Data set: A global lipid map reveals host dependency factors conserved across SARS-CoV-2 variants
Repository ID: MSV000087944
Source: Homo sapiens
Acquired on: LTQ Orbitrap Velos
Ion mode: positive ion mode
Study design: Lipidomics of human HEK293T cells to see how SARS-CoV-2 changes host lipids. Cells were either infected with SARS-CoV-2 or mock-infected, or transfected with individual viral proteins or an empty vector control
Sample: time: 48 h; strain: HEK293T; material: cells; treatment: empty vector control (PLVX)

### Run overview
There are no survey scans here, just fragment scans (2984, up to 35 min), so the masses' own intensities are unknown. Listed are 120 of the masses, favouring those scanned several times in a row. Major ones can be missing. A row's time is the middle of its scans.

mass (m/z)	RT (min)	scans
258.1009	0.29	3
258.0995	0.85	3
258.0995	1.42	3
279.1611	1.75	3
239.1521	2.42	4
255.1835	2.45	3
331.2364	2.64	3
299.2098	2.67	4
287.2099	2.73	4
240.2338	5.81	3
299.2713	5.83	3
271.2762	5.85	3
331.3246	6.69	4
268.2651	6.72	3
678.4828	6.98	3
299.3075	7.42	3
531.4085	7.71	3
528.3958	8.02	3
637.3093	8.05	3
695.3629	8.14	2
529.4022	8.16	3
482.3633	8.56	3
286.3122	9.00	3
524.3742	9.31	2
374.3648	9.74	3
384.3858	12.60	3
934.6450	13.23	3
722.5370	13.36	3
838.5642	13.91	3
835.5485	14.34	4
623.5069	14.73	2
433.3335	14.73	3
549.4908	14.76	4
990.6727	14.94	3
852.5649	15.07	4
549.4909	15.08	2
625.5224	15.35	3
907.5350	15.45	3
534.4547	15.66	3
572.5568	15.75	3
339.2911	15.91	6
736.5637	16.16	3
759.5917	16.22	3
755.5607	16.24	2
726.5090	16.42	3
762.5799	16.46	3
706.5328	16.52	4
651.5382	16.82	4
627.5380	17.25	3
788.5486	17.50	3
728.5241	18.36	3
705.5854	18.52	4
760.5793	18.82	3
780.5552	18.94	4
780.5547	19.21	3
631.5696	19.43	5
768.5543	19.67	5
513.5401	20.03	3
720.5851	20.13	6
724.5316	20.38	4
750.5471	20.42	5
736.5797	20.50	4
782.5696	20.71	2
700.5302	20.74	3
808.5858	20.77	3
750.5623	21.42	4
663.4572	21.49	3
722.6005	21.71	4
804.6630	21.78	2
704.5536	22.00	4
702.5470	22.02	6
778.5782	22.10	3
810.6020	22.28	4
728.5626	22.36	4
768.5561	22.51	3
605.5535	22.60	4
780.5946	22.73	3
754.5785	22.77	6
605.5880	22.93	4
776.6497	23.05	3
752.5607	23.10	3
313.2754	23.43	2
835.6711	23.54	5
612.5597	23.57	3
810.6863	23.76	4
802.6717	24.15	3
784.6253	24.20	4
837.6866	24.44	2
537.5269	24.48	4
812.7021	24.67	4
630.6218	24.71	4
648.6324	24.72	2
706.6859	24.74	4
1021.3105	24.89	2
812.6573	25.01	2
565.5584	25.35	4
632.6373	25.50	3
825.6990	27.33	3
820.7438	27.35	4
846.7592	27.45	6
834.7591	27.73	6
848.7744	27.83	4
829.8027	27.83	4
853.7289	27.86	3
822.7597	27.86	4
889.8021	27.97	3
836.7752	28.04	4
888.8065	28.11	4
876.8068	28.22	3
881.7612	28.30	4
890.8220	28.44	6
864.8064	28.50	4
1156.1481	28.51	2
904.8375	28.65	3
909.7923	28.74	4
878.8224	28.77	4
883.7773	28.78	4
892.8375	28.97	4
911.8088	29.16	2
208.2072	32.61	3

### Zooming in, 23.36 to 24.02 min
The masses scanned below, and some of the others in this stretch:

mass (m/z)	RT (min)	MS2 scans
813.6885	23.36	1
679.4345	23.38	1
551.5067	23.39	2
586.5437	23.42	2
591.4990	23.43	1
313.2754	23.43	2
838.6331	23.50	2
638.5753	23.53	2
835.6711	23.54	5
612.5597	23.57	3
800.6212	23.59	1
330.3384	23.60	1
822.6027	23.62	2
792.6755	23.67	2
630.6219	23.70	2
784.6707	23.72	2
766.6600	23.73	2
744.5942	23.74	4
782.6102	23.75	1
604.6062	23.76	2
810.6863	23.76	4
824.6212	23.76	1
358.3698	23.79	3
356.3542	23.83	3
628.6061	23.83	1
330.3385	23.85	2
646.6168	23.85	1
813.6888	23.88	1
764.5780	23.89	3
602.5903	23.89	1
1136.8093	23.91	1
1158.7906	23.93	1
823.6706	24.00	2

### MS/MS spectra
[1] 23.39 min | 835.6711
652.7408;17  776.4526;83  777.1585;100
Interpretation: Ion formula C47H93N2NaO6P+; adduct and structure open. A better scan would help confirm this. Much of the strong signal is not assigned to this ion.

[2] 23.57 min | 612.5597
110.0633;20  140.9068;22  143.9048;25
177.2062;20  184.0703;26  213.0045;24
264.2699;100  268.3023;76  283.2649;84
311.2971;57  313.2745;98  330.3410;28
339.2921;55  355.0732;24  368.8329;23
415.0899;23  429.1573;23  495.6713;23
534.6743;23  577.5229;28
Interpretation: Ion formula C37H74NO5+; adduct and structure open. A better scan would help confirm this. Confidence 0.98.
Assigned peaks: 264.2699: C18H34N+; 268.3023: C18H38N+; 283.2649: C18H35O2+; 311.2971: C20H39O2+; 313.2745: C19H37O3+; 339.2921: C21H39O3+; 577.5229: C37H69O4+ (H2O + NH3 lost)

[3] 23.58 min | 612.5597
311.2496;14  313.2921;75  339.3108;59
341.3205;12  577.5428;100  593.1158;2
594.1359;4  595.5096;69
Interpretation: Ion formula probably C37H74NO5+.

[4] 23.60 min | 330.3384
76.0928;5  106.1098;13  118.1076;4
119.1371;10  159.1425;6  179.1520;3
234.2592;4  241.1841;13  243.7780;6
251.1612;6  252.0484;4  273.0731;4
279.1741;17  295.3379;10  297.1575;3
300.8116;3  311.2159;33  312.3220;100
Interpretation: Ion formula probably C20H44NO2+. Much of the strong signal is not assigned to this ion.

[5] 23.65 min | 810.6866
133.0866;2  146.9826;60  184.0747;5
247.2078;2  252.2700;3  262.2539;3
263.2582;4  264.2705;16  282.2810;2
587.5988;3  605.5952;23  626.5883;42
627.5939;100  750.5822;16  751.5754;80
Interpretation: A weak lead: HexCer 42:2;O2, C48H91NO8, [M+H]+.

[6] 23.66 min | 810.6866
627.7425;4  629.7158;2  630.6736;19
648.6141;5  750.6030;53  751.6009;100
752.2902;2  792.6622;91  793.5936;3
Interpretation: Ion formula probably C48H92NO8+. A better scan would help confirm this.

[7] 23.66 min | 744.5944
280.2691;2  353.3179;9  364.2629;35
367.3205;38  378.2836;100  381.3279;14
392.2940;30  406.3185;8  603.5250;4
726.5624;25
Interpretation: Ion formula probably C42H83NO7P+.

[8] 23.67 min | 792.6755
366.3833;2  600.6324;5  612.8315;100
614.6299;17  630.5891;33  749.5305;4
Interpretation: Ion formula C48H90NO7+; adduct and structure open. A better scan would help confirm this. Much of the strong signal is not assigned to this ion.

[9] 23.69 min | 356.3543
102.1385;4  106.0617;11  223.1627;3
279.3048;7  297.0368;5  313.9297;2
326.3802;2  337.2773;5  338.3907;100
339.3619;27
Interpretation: Ion formula C22H46NO2+; adduct and structure open. Much of the strong signal is not assigned to this ion.

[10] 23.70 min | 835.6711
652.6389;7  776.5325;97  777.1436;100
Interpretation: Ion formula C47H93N2NaO6P+; adduct and structure open. A better scan would help confirm this. Much of the strong signal is not assigned to this ion.

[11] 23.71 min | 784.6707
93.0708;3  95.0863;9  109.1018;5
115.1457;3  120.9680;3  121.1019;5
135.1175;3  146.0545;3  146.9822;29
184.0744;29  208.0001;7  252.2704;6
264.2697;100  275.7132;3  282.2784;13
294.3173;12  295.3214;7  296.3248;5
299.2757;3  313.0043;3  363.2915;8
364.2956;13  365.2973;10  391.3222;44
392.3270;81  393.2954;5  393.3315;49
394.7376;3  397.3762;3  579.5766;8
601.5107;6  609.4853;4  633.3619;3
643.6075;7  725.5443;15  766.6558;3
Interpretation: Level 3: HexCer 18:1;O2/22:0 | C46H89NO8 | [M+H]+.
Assigned peaks: 95.0863: C7H11+; 109.1018: C8H13+; 121.1019: C9H13+; 252.2704: C17H34N+; 264.2697: C18H34N+; 294.3173: C20H40N+; 363.2915: C23H39O3+; 391.3222: C25H43O3+; 579.5766: C38H75O3+; 643.6075: C43H79O3+

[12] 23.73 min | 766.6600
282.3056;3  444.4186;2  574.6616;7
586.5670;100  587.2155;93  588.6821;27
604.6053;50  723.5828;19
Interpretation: Appears at about the same time as scan 11, and the two masses fit one molecule, C46H89NO8, as [M+H]+ there and [M+H-H2O]+ here. So this ion is probably C46H88NO7+.

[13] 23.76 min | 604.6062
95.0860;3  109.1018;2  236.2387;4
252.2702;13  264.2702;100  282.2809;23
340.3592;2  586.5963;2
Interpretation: Ion formula C40H78NO2+; adduct and structure open. Confidence 1.00.
Assigned peaks: 236.2387: C16H30N+; 252.2702: C17H34N+; 264.2702: C18H34N+; 282.2809: C18H36NO+

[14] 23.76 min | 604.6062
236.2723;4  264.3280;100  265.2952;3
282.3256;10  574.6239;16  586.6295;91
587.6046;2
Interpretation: Ion formula C40H78NO2+; adduct and structure open. A better scan would help confirm this. Much of the strong signal is not assigned to this ion.

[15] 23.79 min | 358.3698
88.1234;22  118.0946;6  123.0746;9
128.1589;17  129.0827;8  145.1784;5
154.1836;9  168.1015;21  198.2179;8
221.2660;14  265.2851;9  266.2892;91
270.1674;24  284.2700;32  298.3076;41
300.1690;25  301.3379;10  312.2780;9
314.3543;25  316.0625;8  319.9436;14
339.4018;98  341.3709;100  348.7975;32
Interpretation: Ion formula probably C22H48NO2+.

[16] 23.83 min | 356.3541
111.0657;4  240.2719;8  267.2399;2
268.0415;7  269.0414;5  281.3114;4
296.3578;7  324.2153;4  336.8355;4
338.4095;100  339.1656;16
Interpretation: Ion formula C22H46NO2+; adduct and structure open. Much of the strong signal is not assigned to this ion.

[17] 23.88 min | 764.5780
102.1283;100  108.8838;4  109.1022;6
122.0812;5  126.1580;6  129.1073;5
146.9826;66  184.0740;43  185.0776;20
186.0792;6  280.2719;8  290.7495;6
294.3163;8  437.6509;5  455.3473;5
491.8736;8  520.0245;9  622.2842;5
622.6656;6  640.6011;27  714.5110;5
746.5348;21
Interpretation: By mass alone: 109.1022 C8H13+, 102.1283 C6H16N+.

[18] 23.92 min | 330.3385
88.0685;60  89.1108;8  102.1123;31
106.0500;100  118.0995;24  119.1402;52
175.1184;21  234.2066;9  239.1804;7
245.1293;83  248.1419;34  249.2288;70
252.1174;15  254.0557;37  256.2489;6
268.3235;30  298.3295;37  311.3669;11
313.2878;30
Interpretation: Ion formula probably C20H44NO2+. Much of the strong signal is not assigned to this ion.

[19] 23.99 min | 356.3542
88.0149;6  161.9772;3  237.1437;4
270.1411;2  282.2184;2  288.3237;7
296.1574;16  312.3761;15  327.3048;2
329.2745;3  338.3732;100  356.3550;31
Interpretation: Ion formula probably C22H46NO2+. Much of the strong signal is not assigned to this ion.

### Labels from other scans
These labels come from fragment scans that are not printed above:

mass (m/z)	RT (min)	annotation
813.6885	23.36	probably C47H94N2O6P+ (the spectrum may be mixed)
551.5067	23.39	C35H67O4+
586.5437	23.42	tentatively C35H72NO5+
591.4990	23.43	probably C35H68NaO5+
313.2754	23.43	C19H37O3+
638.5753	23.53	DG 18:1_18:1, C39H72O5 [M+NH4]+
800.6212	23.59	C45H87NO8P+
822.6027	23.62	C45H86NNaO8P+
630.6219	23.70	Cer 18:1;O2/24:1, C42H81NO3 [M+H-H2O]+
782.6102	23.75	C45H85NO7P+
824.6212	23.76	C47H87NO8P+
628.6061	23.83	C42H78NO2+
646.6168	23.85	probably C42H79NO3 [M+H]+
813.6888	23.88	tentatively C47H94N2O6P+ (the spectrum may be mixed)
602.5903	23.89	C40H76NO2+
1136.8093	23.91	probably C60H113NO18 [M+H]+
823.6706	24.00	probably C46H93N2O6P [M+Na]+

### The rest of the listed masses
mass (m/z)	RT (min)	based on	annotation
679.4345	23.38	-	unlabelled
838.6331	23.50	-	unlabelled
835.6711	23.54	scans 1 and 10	probably C47H93N2NaO6P+ (the spectrum may be mixed)
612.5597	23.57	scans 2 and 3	probably C37H74NO5+
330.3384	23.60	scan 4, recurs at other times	tentatively C20H44NO2+ (the spectrum may be mixed) (perhaps background, or a peak's tail)
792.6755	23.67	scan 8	probably C48H90NO7+ (the spectrum may be mixed)
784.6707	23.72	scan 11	HexCer 18:1;O2/22:0, C46H89NO8 [M+H]+
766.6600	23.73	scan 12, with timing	probably [M+H-H2O]+ of the molecule that gives 784.6707 (HexCer 18:1;O2/22:0)
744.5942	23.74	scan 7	tentatively C42H83NO7P+
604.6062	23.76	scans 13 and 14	C40H78NO2+
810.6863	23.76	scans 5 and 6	tentatively HexCer 42:2;O2, C48H91NO8 [M+H]+
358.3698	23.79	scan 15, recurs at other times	tentatively C22H48NO2+ (perhaps background, or a peak's tail)
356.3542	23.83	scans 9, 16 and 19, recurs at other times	probably C22H46NO2+ (the spectrum may be mixed) (perhaps background, or a peak's tail)
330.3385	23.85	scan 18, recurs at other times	tentatively C20H44NO2+ (the spectrum may be mixed) (perhaps background, or a peak's tail)
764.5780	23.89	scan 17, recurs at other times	unlabelled (perhaps background, or a peak's tail)
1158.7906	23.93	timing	probably [M+Na]+ of the molecule that gives 1136.8093 (C60H113NO18)

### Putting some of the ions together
- At 23.72 min, 2 masses probably come from one molecule, HexCer 18:1;O2/22:0 (C46H89NO8): 784.6707 [M+H]+ and 766.6600 [M+H-H2O]+.
- At 23.91 min, 2 masses probably come from one molecule, C60H113NO18: 1136.8093 [M+H]+ and 1158.7906 [M+Na]+.